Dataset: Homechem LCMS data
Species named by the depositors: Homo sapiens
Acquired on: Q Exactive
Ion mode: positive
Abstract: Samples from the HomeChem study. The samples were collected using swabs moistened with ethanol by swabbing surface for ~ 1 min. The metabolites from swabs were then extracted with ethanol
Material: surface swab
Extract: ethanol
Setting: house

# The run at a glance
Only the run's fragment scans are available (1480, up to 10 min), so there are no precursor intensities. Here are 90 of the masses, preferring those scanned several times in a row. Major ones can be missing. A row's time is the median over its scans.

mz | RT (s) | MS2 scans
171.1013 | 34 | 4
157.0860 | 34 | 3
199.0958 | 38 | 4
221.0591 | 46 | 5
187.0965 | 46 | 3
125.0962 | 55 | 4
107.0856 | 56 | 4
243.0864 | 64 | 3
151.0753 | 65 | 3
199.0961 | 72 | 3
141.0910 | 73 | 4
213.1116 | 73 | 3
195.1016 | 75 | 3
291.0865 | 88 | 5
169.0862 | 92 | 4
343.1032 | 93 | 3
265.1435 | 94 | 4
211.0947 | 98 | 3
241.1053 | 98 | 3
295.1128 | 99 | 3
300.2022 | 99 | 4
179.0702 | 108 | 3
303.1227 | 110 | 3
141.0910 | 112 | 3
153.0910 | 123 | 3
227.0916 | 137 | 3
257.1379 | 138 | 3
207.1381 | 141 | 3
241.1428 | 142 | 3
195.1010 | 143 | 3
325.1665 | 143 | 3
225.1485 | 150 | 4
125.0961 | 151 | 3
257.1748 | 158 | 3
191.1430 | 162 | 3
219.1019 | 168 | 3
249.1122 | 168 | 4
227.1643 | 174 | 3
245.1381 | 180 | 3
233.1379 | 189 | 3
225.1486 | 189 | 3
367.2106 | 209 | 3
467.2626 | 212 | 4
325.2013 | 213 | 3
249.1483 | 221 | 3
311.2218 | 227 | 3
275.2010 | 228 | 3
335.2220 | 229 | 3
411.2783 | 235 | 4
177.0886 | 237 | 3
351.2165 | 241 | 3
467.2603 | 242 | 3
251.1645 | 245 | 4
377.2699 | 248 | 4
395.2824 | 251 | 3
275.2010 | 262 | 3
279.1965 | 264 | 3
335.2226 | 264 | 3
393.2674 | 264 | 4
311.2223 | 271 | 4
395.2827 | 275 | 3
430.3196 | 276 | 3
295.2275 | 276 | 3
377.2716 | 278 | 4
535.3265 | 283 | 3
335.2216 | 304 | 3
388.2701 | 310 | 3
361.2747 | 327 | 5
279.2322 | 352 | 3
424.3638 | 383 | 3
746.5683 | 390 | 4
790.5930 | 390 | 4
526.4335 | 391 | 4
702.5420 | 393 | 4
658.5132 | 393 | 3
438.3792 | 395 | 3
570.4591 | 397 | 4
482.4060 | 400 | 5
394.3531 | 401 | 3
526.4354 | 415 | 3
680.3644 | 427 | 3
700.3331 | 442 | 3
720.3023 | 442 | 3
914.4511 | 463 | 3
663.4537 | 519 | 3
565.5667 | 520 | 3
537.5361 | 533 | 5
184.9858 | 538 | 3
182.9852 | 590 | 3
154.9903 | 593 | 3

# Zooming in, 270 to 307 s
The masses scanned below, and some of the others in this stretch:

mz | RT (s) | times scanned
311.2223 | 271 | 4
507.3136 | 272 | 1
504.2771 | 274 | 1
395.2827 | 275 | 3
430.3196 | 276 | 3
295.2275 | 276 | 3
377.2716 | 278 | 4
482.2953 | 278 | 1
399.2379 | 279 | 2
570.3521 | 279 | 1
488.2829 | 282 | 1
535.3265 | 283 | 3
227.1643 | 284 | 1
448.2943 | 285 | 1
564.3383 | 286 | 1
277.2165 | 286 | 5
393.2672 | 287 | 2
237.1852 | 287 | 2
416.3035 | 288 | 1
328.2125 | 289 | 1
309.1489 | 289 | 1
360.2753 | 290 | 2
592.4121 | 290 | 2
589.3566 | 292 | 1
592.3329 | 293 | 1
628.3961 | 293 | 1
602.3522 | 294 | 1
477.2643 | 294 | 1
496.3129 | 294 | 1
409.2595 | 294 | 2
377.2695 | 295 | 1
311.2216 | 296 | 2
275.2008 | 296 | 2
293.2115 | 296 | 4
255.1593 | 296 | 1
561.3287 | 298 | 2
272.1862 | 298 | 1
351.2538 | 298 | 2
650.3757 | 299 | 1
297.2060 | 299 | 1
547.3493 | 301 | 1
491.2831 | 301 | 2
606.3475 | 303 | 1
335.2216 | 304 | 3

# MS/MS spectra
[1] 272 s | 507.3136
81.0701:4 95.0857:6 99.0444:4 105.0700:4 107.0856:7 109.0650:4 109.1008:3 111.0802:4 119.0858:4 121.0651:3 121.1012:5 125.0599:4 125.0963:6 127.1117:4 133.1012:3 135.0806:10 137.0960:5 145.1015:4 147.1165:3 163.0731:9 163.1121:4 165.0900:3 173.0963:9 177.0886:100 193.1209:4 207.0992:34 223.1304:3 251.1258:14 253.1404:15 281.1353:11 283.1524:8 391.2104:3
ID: By mass alone: 135.0806 C9H11O+, 107.0856 C8H11+, 95.0857 C7H11+.

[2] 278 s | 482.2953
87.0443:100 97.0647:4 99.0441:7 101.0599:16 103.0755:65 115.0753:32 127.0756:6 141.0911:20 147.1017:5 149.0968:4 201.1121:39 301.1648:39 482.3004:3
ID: Ion formula probably C22H44NO10+. This ion alone may not settle the call. (p = 0.55).
Annotated peaks:
- 87.0443: C4H7O2+
- 97.0647: C6H9O+
- 99.0441: C5H7O2+
- 101.0599: C5H9O2+
- 103.0755: C5H11O2+
- 115.0753: C6H11O2+
- 127.0756: C7H11O2+
- 141.0911: C8H13O2+
- 147.1017: C7H15O3+
- 149.0968: C10H13O+
- 201.1121: C10H17O4+
- 482.3004: C22H44NO10+ precursor

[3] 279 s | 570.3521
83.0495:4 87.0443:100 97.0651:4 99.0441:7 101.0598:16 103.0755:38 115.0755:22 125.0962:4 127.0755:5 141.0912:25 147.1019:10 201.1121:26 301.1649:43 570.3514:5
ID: By mass alone: 147.1019 C7H15O3+, 141.0912 C8H13O2+, 127.0755 C7H11O2+, 115.0755 C6H11O2+, 103.0755 C5H11O2+, 101.0598 C5H9O2+, 99.0441 C5H7O2+, 87.0443 C4H7O2+.

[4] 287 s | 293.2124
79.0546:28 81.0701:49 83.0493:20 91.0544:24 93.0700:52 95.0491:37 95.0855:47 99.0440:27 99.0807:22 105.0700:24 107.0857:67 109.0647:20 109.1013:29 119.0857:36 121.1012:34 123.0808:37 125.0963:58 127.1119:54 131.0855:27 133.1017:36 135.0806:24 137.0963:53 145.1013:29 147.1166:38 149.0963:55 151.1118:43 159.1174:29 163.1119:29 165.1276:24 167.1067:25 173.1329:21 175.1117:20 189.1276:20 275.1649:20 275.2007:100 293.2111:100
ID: Ion formula C18H29O3+; adduct and structure open. (p = 1.00).
Annotated peaks:
- 79.0546: C6H7+
- 81.0701: C6H9+
- 83.0493: C5H7O+
- 91.0544: C7H7+
- 93.0700: C7H9+
- 95.0491: C6H7O+ (loss of C12H22O2)
- 95.0855: C7H11+ (loss of C11H18O3)
- 99.0440: C5H7O2+ (loss of C13H22O)
- 99.0807: C6H11O+ (loss of C12H18O2)
- 105.0700: C8H9+ (loss of C10H20O3)
- 107.0857: C8H11+ (loss of C10H18O3)
- 109.0647: C7H9O+ (loss of C11H20O2)
- 109.1013: C8H13+ (loss of C10H16O3)
- 119.0857: C9H11+ (loss of C9H18O3)
- 123.0808: C8H11O+ (loss of C10H18O2)
- 127.1119: C8H15O+ (loss of C10H14O2)
- 131.0855: C10H11+ (loss of C8H18O3)
- 133.1017: C10H13+ (loss of C8H16O3)
- 135.0806: C9H11O+ (loss of C9H18O2)
- 137.0963: C9H13O+ (loss of C9H16O2)
- 145.1013: C11H13+ (loss of C7H16O3)
- 147.1166: C11H15+ (loss of C7H14O3)
- 149.0963: C10H13O+ (loss of C8H16O2)
- 151.1118: C10H15O+ (loss of C8H14O2)
- 159.1174: C12H15+ (loss of C6H14O3)
- 163.1119: C11H15O+ (loss of C7H14O2)
- 165.1276: C11H17O+ (loss of C7H12O2)
- 167.1067: C10H15O2+ (loss of C8H14O)
- 173.1329: C13H17+ (loss of C5H12O3)
- 175.1117: C12H15O+ (loss of C6H14O2)
- 189.1276: C13H17O+ (loss of C5H12O2)
- 275.2007: C18H27O2+ (loss of H2O)
- 293.2111: C18H29O3+ precursor

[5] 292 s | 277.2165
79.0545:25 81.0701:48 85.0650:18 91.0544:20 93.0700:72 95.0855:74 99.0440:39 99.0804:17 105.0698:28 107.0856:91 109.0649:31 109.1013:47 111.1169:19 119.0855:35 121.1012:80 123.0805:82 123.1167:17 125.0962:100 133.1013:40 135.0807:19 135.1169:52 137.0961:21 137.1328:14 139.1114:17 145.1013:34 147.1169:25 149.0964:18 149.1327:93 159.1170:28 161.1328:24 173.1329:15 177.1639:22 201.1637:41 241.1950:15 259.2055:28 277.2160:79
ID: Ion formula C18H29O2+; adduct and structure open. (p = 1.00). Likely class: Prenol lipids.
Annotated peaks:
- 79.0545: C6H7+ (loss of C12H22O2)
- 81.0701: C6H9+ (loss of C12H20O2)
- 85.0650: C5H9O+ (loss of C13H20O)
- 91.0544: C7H7+ (loss of C11H22O2)
- 93.0700: C7H9+ (loss of C11H20O2)
- 95.0855: C7H11+ (loss of C11H18O2)
- 99.0440: C5H7O2+ (loss of C13H22)
- 99.0804: C6H11O+ (loss of C12H18O)
- 105.0698: C8H9+ (loss of C10H20O2)
- 107.0856: C8H11+ (loss of C10H18O2)
- 109.0649: C7H9O+ (loss of C11H20O)
- 109.1013: C8H13+ (loss of C10H16O2)
- 111.1169: C8H15+ (loss of C10H14O2)
- 119.0855: C9H11+ (loss of C9H18O2)
- 123.0805: C8H11O+ (loss of C10H18O)
- 123.1167: C9H15+ (loss of C9H14O2)
- 133.1013: C10H13+ (loss of C8H16O2)
- 135.0807: C9H11O+ (loss of C9H18O)
- 135.1169: C10H15+ (loss of C8H14O2)
- 137.0961: C9H13O+ (loss of C9H16O)
- 137.1328: C10H17+ (loss of C8H12O2)
- 139.1114: C9H15O+ (loss of C9H14O)
- 145.1013: C11H13+ (loss of C7H16O2)
- 147.1169: C11H15+ (loss of C7H14O2)
- 149.0964: C10H13O+ (loss of C8H16O)
- 149.1327: C11H17+ (loss of C7H12O2)
- 159.1170: C12H15+ (loss of C6H14O2)
- 161.1328: C12H17+ (loss of C6H12O2)
- 173.1329: C13H17+ (loss of C5H12O2)
- 177.1639: C13H21+ (loss of C5H8O2)
- 201.1637: C15H21+ (loss of C3H8O2)
- 241.1950: C18H25+ (loss of 2 H2O)
- 259.2055: C18H27O+ (loss of H2O)
- 277.2160: C18H29O2+ precursor

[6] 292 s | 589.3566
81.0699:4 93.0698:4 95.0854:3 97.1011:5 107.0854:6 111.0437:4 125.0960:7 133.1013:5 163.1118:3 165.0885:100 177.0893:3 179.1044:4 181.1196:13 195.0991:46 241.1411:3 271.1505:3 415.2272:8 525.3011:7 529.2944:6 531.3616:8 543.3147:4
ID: By mass alone: 107.0854 C8H11+.

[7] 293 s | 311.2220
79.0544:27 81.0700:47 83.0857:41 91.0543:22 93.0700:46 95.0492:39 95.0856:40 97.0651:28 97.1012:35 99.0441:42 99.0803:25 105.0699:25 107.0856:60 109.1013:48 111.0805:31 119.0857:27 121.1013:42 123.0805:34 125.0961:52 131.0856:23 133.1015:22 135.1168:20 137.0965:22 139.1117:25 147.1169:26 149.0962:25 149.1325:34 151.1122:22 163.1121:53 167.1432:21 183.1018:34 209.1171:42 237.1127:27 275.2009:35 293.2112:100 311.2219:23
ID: Ion formula C18H31O4+; adduct and structure open. (p = 1.00).
Annotated peaks:
- 79.0544: C6H7+
- 81.0700: C6H9+
- 83.0857: C6H11+
- 91.0543: C7H7+
- 93.0700: C7H9+
- 95.0492: C6H7O+
- 95.0856: C7H11+
- 97.0651: C6H9O+
- 97.1012: C7H13+
- 99.0441: C5H7O2+
- 99.0803: C6H11O+
- 105.0699: C8H9+
- 107.0856: C8H11+
- 109.1013: C8H13+
- 111.0805: C7H11O+
- 119.0857: C9H11+ (loss of C9H20O4)
- 123.0805: C8H11O+ (loss of C10H20O3)
- 131.0856: C10H11+
- 133.1015: C10H13+ (loss of C8H18O4)
- 135.1168: C10H15+ (loss of C8H16O4)
- 137.0965: C9H13O+ (loss of C9H18O3)
- 139.1117: C9H15O+ (loss of C9H16O3)
- 147.1169: C11H15+ (loss of C7H16O4)
- 149.0962: C10H13O+ (loss of C8H18O3)
- 149.1325: C11H17+ (loss of C7H14O4)
- 151.1122: C10H15O+ (loss of C8H16O3)
- 163.1121: C11H15O+ (loss of C7H16O3)
- 167.1432: C11H19O+ (loss of C7H12O3)
- 183.1018: C10H15O3+ (loss of C8H16O)
- 209.1171: C12H17O3+ (loss of C6H14O)
- 275.2009: C18H27O2+ (loss of 2 H2O)
- 293.2112: C18H29O3+ (loss of H2O)
- 311.2219: C18H31O4+ precursor

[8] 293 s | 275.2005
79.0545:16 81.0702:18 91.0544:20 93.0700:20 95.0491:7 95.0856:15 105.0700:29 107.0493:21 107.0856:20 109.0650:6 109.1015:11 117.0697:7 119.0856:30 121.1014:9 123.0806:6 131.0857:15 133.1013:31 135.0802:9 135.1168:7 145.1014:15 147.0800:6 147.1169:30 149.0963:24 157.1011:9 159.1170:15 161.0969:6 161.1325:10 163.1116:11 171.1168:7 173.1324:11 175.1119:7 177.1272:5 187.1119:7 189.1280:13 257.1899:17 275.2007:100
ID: Ion formula C18H27O2+; adduct and structure open. (p = 1.00). Likely class: Fatty Acyls.
Annotated peaks:
- 79.0545: C6H7+ (loss of C12H20O2)
- 81.0702: C6H9+ (loss of C12H18O2)
- 91.0544: C7H7+ (loss of C11H20O2)
- 93.0700: C7H9+ (loss of C11H18O2)
- 95.0491: C6H7O+ (loss of C12H20O)
- 95.0856: C7H11+ (loss of C11H16O2)
- 105.0700: C8H9+ (loss of C10H18O2)
- 107.0493: C7H7O+ (loss of C11H20O)
- 107.0856: C8H11+ (loss of C10H16O2)
- 109.0650: C7H9O+ (loss of C11H18O)
- 109.1015: C8H13+ (loss of C10H14O2)
- 117.0697: C9H9+ (loss of C9H18O2)
- 119.0856: C9H11+ (loss of C9H16O2)
- 123.0806: C8H11O+ (loss of C10H16O)
- 131.0857: C10H11+ (loss of C8H16O2)
- 133.1013: C10H13+ (loss of C8H14O2)
- 135.0802: C9H11O+ (loss of C9H16O)
- 135.1168: C10H15+ (loss of C8H12O2)
- 145.1014: C11H13+ (loss of C7H14O2)
- 147.0800: C10H11O+ (loss of C8H16O)
- 147.1169: C11H15+ (loss of C7H12O2)
- 149.0963: C10H13O+ (loss of C8H14O)
- 157.1011: C12H13+ (loss of C6H14O2)
- 159.1170: C12H15+ (loss of C6H12O2)
- 161.0969: C11H13O+ (loss of C7H14O)
- 161.1325: C12H17+ (loss of C6H10O2)
- 163.1116: C11H15O+ (loss of C7H12O)
- 171.1168: C13H15+ (loss of C5H12O2)
- 173.1324: C13H17+ (loss of C5H10O2)
- 175.1119: C12H15O+ (loss of C6H12O)
- 177.1272: C12H17O+ (loss of C6H10O)
- 187.1119: C13H15O+ (loss of C5H12O)
- 189.1280: C13H17O+ (loss of C5H10O)
- 257.1899: C18H25O+ (loss of H2O)
- 275.2007: C18H27O2+ precursor

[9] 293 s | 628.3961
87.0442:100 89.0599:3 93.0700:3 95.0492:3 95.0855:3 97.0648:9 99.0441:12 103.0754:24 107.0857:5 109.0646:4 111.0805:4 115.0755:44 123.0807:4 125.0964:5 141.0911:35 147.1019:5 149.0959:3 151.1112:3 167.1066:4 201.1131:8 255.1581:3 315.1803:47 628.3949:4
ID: Candidate ion formulas, none certain: C35H54N3O7+ 0.27. By mass alone: 141.0911 C8H13O2+, 115.0755 C6H11O2+, 103.0754 C5H11O2+, 99.0441 C5H7O2+, 97.0648 C6H9O+, 87.0442 C4H7O2+.

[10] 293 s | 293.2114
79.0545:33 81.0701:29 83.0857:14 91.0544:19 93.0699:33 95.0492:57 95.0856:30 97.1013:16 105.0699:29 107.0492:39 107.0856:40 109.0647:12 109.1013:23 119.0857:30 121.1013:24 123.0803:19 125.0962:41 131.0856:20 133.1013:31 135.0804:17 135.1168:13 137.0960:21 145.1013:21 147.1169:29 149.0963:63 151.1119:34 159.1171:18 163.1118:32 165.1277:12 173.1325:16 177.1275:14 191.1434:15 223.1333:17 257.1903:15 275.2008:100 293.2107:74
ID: Ion formula C18H29O3+; adduct and structure open. (p = 1.00).
Annotated peaks:
- 79.0545: C6H7+
- 81.0701: C6H9+
- 83.0857: C6H11+
- 91.0544: C7H7+
- 93.0699: C7H9+
- 95.0492: C6H7O+ (loss of C12H22O2)
- 95.0856: C7H11+ (loss of C11H18O3)
- 97.1013: C7H13+ (loss of C11H16O3)
- 105.0699: C8H9+ (loss of C10H20O3)
- 107.0492: C7H7O+ (loss of C11H22O2)
- 107.0856: C8H11+ (loss of C10H18O3)
- 109.0647: C7H9O+ (loss of C11H20O2)
- 109.1013: C8H13+ (loss of C10H16O3)
- 119.0857: C9H11+ (loss of C9H18O3)
- 123.0803: C8H11O+ (loss of C10H18O2)
- 131.0856: C10H11+ (loss of C8H18O3)
- 133.1013: C10H13+ (loss of C8H16O3)
- 135.0804: C9H11O+ (loss of C9H18O2)
- 135.1168: C10H15+ (loss of C8H14O3)
- 137.0960: C9H13O+ (loss of C9H16O2)
- 145.1013: C11H13+ (loss of C7H16O3)
- 147.1169: C11H15+ (loss of C7H14O3)
- 149.0963: C10H13O+ (loss of C8H16O2)
- 151.1119: C10H15O+ (loss of C8H14O2)
- 159.1171: C12H15+ (loss of C6H14O3)
- 163.1118: C11H15O+ (loss of C7H14O2)
- 165.1277: C11H17O+ (loss of C7H12O2)
- 173.1325: C13H17+ (loss of C5H12O3)
- 177.1275: C12H17O+ (loss of C6H12O2)
- 191.1434: C13H19O+ (loss of C5H10O2)
- 223.1333: C13H19O3+ (loss of C5H10)
- 257.1903: C18H25O+ (loss of 2 H2O)
- 275.2008: C18H27O2+ (loss of H2O)
- 293.2107: C18H29O3+ precursor

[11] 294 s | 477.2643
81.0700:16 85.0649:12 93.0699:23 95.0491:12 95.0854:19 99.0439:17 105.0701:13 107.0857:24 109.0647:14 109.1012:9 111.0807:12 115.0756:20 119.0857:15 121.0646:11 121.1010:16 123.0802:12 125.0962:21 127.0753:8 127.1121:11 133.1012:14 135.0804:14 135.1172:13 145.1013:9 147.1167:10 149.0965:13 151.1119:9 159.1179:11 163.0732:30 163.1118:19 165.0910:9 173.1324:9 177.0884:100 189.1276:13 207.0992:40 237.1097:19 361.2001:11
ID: By mass alone: 173.1324 C13H17+, 163.1118 C11H15O+, 151.1119 C10H15O+, 149.0965 C10H13O+, 147.1167 C11H15+, 145.1013 C11H13+, 135.1172 C10H15+, 135.0804 C9H11O+, 133.1012 C10H13+, 127.1121 C8H15O+, 127.0753 C7H11O2+, 119.0857 C9H11+, 115.0756 C6H11O2+, 111.0807 C7H11O+, 109.1012 C8H13+, 109.0647 C7H9O+, 107.0857 C8H11+, 105.0701 C8H9+, 99.0439 C5H7O2+, 95.0854 C7H11+, 95.0491 C6H7O+, 93.0699 C7H9+, 85.0649 C5H9O+, 81.0700 C6H9+.

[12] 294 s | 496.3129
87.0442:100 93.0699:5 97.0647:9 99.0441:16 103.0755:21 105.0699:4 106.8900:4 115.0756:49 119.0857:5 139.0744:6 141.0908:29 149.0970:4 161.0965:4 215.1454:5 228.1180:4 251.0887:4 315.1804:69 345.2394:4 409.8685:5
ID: By mass alone: 119.0857 C9H11+, 115.0756 C6H11O2+, 103.0755 C5H11O2+, 99.0441 C5H7O2+, 97.0647 C6H9O+, 93.0699 C7H9+, 87.0442 C4H7O2+.

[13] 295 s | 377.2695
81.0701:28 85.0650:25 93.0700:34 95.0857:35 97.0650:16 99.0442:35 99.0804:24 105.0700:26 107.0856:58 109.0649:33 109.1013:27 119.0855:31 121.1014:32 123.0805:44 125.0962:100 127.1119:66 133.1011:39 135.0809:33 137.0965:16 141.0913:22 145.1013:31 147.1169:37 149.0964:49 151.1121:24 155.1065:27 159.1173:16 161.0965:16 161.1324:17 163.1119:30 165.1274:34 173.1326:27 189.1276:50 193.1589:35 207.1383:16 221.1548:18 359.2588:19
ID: Ion formula C23H37O4+; adduct and structure open. This ion alone may not settle the call. (p = 0.93).
Annotated peaks:
- 81.0701: C6H9+
- 85.0650: C5H9O+
- 93.0700: C7H9+
- 95.0857: C7H11+
- 97.0650: C6H9O+
- 99.0442: C5H7O2+
- 99.0804: C6H11O+
- 105.0700: C8H9+
- 107.0856: C8H11+
- 109.0649: C7H9O+
- 109.1013: C8H13+
- 119.0855: C9H11+
- 123.0805: C8H11O+
- 127.1119: C8H15O+
- 133.1011: C10H13+
- 135.0809: C9H11O+
- 137.0965: C9H13O+
- 141.0913: C8H13O2+
- 145.1013: C11H13+
- 147.1169: C11H15+
- 149.0964: C10H13O+
- 151.1121: C10H15O+
- 155.1065: C9H15O2+
- 159.1173: C12H15+
- 161.0965: C11H13O+
- 161.1324: C12H17+
- 163.1119: C11H15O+
- 165.1274: C11H17O+
- 173.1326: C13H17+
- 189.1276: C13H17O+ (loss of C10H20O3)
- 193.1589: C13H21O+ (loss of C10H16O3)
- 207.1383: C13H19O2+ (loss of C10H18O2)
- 359.2588: C23H35O3+ (loss of H2O)

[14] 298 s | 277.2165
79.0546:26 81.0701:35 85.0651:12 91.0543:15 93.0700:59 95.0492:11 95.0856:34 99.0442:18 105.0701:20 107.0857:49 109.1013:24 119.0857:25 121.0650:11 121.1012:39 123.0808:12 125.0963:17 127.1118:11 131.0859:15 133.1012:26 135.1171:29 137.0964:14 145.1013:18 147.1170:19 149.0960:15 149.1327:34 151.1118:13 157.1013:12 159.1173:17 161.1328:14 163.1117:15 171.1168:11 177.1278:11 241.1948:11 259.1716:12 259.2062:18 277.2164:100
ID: Ion formula C18H29O2+; adduct and structure open. (p = 1.00).
Annotated peaks:
- 79.0546: C6H7+ (loss of C12H22O2)
- 81.0701: C6H9+ (loss of C12H20O2)
- 85.0651: C5H9O+ (loss of C13H20O)
- 91.0543: C7H7+ (loss of C11H22O2)
- 93.0700: C7H9+ (loss of C11H20O2)
- 95.0492: C6H7O+ (loss of C12H22O)
- 95.0856: C7H11+ (loss of C11H18O2)
- 99.0442: C5H7O2+ (loss of C13H22)
- 105.0701: C8H9+ (loss of C10H20O2)
- 107.0857: C8H11+ (loss of C10H18O2)
- 109.1013: C8H13+ (loss of C10H16O2)
- 119.0857: C9H11+ (loss of C9H18O2)
- 121.0650: C8H9O+ (loss of C10H20O)
- 123.0808: C8H11O+ (loss of C10H18O)
- 127.1118: C8H15O+ (loss of C10H14O)
- 131.0859: C10H11+ (loss of C8H18O2)
- 133.1012: C10H13+ (loss of C8H16O2)
- 135.1171: C10H15+ (loss of C8H14O2)
- 137.0964: C9H13O+ (loss of C9H16O)
- 145.1013: C11H13+ (loss of C7H16O2)
- 147.1170: C11H15+ (loss of C7H14O2)
- 149.0960: C10H13O+ (loss of C8H16O)
- 149.1327: C11H17+ (loss of C7H12O2)
- 151.1118: C10H15O+ (loss of C8H14O)
- 159.1173: C12H15+ (loss of C6H14O2)
- 161.1328: C12H17+ (loss of C6H12O2)
- 163.1117: C11H15O+ (loss of C7H14O)
- 177.1278: C12H17O+ (loss of C6H12O)
- 241.1948: C18H25+ (loss of 2 H2O)
- 259.2062: C18H27O+ (loss of H2O)
- 277.2164: C18H29O2+ precursor

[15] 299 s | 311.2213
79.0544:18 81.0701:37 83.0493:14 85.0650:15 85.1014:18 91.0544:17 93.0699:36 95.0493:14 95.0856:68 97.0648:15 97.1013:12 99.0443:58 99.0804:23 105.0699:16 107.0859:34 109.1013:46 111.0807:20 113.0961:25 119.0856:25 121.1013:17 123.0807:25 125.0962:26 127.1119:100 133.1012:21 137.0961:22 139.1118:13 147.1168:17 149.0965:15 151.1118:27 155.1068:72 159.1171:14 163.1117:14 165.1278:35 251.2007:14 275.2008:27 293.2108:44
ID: Ion formula C18H31O4+; adduct and structure open. (p = 1.00).
Annotated peaks:
- 79.0544: C6H7+
- 81.0701: C6H9+
- 83.0493: C5H7O+
- 85.0650: C5H9O+
- 85.1014: C6H13+
- 91.0544: C7H7+
- 93.0699: C7H9+
- 95.0493: C6H7O+
- 95.0856: C7H11+
- 97.0648: C6H9O+
- 97.1013: C7H13+
- 99.0443: C5H7O2+
- 99.0804: C6H11O+
- 105.0699: C8H9+
- 107.0859: C8H11+
- 109.1013: C8H13+
- 111.0807: C7H11O+
- 113.0961: C7H13O+ (loss of C11H18O3)
- 119.0856: C9H11+ (loss of C9H20O4)
- 123.0807: C8H11O+ (loss of C10H20O3)
- 127.1119: C8H15O+ (loss of C10H16O3)
- 133.1012: C10H13+ (loss of C8H18O4)
- 137.0961: C9H13O+ (loss of C9H18O3)
- 139.1118: C9H15O+ (loss of C9H16O3)
- 147.1168: C11H15+ (loss of C7H16O4)
- 149.0965: C10H13O+ (loss of C8H18O3)
- 151.1118: C10H15O+ (loss of C8H16O3)
- 155.1068: C9H15O2+ (loss of C9H16O2)
- 159.1171: C12H15+
- 163.1117: C11H15O+ (loss of C7H16O3)
- 165.1278: C11H17O+ (loss of C7H14O3)
- 251.2007: C16H27O2+ (loss of C2H4O2)
- 275.2008: C18H27O2+ (loss of 2 H2O)
- 293.2108: C18H29O3+ (loss of H2O)

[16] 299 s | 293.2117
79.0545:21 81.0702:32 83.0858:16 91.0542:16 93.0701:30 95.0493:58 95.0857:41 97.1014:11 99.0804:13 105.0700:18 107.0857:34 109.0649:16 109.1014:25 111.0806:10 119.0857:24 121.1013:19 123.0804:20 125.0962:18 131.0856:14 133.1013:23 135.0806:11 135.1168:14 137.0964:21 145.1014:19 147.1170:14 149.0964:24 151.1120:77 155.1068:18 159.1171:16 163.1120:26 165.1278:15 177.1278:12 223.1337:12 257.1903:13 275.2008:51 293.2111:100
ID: Ion formula C18H29O3+; adduct and structure open. (p = 1.00).
Annotated peaks:
- 79.0545: C6H7+
- 81.0702: C6H9+
- 83.0858: C6H11+
- 91.0542: C7H7+
- 93.0701: C7H9+
- 95.0493: C6H7O+ (loss of C12H22O2)
- 95.0857: C7H11+ (loss of C11H18O3)
- 97.1014: C7H13+ (loss of C11H16O3)
- 99.0804: C6H11O+ (loss of C12H18O2)
- 105.0700: C8H9+ (loss of C10H20O3)
- 107.0857: C8H11+ (loss of C10H18O3)
- 109.0649: C7H9O+ (loss of C11H20O2)
- 109.1014: C8H13+ (loss of C10H16O3)
- 111.0806: C7H11O+ (loss of C11H18O2)
- 119.0857: C9H11+ (loss of C9H18O3)
- 123.0804: C8H11O+ (loss of C10H18O2)
- 131.0856: C10H11+ (loss of C8H18O3)
- 133.1013: C10H13+ (loss of C8H16O3)
- 135.0806: C9H11O+ (loss of C9H18O2)
- 135.1168: C10H15+ (loss of C8H14O3)
- 137.0964: C9H13O+ (loss of C9H16O2)
- 145.1014: C11H13+ (loss of C7H16O3)
- 147.1170: C11H15+ (loss of C7H14O3)
- 149.0964: C10H13O+ (loss of C8H16O2)
- 151.1120: C10H15O+ (loss of C8H14O2)
- 155.1068: C9H15O2+ (loss of C9H14O)
- 159.1171: C12H15+ (loss of C6H14O3)
- 163.1120: C11H15O+ (loss of C7H14O2)
- 165.1278: C11H17O+ (loss of C7H12O2)
- 177.1278: C12H17O+ (loss of C6H12O2)
- 223.1337: C13H19O3+ (loss of C5H10)
- 257.1903: C18H25O+ (loss of 2 H2O)
- 275.2008: C18H27O2+ (loss of H2O)
- 293.2111: C18H29O3+ precursor

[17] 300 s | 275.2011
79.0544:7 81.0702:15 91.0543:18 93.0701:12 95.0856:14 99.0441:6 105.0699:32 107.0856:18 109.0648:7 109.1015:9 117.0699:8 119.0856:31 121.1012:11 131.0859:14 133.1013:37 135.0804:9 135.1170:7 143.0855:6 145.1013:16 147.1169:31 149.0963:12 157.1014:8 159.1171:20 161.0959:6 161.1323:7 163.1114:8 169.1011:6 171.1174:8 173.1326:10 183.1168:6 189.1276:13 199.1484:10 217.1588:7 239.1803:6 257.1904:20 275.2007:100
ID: Ion formula C18H27O2+; adduct and structure open. (p = 1.00).
Annotated peaks:
- 79.0544: C6H7+ (loss of C12H20O2)
- 81.0702: C6H9+ (loss of C12H18O2)
- 91.0543: C7H7+ (loss of C11H20O2)
- 93.0701: C7H9+ (loss of C11H18O2)
- 95.0856: C7H11+ (loss of C11H16O2)
- 99.0441: C5H7O2+ (loss of C13H20)
- 105.0699: C8H9+ (loss of C10H18O2)
- 107.0856: C8H11+ (loss of C10H16O2)
- 109.0648: C7H9O+ (loss of C11H18O)
- 109.1015: C8H13+ (loss of C10H14O2)
- 117.0699: C9H9+ (loss of C9H18O2)
- 119.0856: C9H11+ (loss of C9H16O2)
- 131.0859: C10H11+ (loss of C8H16O2)
- 133.1013: C10H13+ (loss of C8H14O2)
- 135.0804: C9H11O+ (loss of C9H16O)
- 135.1170: C10H15+ (loss of C8H12O2)
- 143.0855: C11H11+ (loss of C7H16O2)
- 145.1013: C11H13+ (loss of C7H14O2)
- 147.1169: C11H15+ (loss of C7H12O2)
- 149.0963: C10H13O+ (loss of C8H14O)
- 157.1014: C12H13+ (loss of C6H14O2)
- 159.1171: C12H15+ (loss of C6H12O2)
- 161.0959: C11H13O+ (loss of C7H14O)
- 161.1323: C12H17+ (loss of C6H10O2)
- 163.1114: C11H15O+ (loss of C7H12O)
- 171.1174: C13H15+ (loss of C5H12O2)
- 173.1326: C13H17+ (loss of C5H10O2)
- 189.1276: C13H17O+ (loss of C5H10O)
- 199.1484: C15H19+ (loss of C3H8O2)
- 217.1588: C15H21O+ (loss of C3H6O)
- 239.1803: C18H23+ (loss of 2 H2O)
- 257.1904: C18H25O+ (loss of H2O)
- 275.2007: C18H27O2+ precursor

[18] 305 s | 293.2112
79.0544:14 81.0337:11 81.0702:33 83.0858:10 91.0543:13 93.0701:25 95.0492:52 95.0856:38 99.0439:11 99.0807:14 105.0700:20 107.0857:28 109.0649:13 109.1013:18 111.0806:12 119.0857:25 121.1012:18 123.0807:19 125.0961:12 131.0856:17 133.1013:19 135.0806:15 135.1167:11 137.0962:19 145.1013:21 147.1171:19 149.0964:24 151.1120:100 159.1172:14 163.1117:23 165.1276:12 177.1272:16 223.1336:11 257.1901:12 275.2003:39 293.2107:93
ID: Ion formula C18H29O3+; adduct and structure open. (p = 1.00).
Annotated peaks:
- 79.0544: C6H7+
- 81.0337: C5H5O+
- 81.0702: C6H9+
- 83.0858: C6H11+
- 91.0543: C7H7+
- 93.0701: C7H9+
- 95.0492: C6H7O+ (loss of C12H22O2)
- 95.0856: C7H11+ (loss of C11H18O3)
- 99.0439: C5H7O2+ (loss of C13H22O)
- 99.0807: C6H11O+ (loss of C12H18O2)
- 105.0700: C8H9+ (loss of C10H20O3)
- 107.0857: C8H11+ (loss of C10H18O3)
- 109.0649: C7H9O+ (loss of C11H20O2)
- 109.1013: C8H13+ (loss of C10H16O3)
- 111.0806: C7H11O+ (loss of C11H18O2)
- 119.0857: C9H11+ (loss of C9H18O3)
- 123.0807: C8H11O+ (loss of C10H18O2)
- 131.0856: C10H11+ (loss of C8H18O3)
- 133.1013: C10H13+ (loss of C8H16O3)
- 135.0806: C9H11O+ (loss of C9H18O2)
- 135.1167: C10H15+ (loss of C8H14O3)
- 137.0962: C9H13O+ (loss of C9H16O2)
- 145.1013: C11H13+ (loss of C7H16O3)
- 147.1171: C11H15+ (loss of C7H14O3)
- 149.0964: C10H13O+ (loss of C8H16O2)
- 151.1120: C10H15O+ (loss of C8H14O2)
- 159.1172: C12H15+ (loss of C6H14O3)
- 163.1117: C11H15O+ (loss of C7H14O2)
- 165.1276: C11H17O+ (loss of C7H12O2)
- 177.1272: C12H17O+ (loss of C6H12O2)
- 223.1336: C13H19O3+ (loss of C5H10)
- 257.1901: C18H25O+ (loss of 2 H2O)
- 275.2003: C18H27O2+ (loss of H2O)
- 293.2107: C18H29O3+ precursor

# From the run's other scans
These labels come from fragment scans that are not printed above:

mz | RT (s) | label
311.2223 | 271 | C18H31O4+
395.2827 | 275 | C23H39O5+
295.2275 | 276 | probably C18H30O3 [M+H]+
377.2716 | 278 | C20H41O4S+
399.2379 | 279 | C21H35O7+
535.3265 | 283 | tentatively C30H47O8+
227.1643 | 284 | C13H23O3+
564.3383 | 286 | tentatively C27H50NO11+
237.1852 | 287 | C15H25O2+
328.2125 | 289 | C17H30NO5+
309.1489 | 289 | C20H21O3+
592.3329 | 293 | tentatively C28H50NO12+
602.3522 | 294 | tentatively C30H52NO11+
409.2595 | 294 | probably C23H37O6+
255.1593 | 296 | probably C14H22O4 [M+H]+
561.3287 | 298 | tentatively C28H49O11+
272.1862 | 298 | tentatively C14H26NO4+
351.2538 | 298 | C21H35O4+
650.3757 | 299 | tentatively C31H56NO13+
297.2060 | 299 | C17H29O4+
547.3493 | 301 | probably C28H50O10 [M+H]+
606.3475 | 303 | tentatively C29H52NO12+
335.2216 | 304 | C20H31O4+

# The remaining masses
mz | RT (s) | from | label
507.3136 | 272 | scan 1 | no label
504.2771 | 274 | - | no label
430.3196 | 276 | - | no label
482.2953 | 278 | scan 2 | tentatively C22H44NO10+
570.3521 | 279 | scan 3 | no label
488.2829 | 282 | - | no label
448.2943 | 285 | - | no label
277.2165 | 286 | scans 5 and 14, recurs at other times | C18H29O2+ (perhaps background, or a peak's tail)
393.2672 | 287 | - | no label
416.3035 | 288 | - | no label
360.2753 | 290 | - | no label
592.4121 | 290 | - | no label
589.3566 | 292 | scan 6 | no label
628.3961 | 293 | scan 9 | no label
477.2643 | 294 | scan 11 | no label
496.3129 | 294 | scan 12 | no label
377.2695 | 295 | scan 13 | probably C23H37O4+
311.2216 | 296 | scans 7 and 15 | C18H31O4+
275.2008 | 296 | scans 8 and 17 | C18H27O2+
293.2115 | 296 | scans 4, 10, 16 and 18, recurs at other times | C18H29O3+ (perhaps background, or a peak's tail)
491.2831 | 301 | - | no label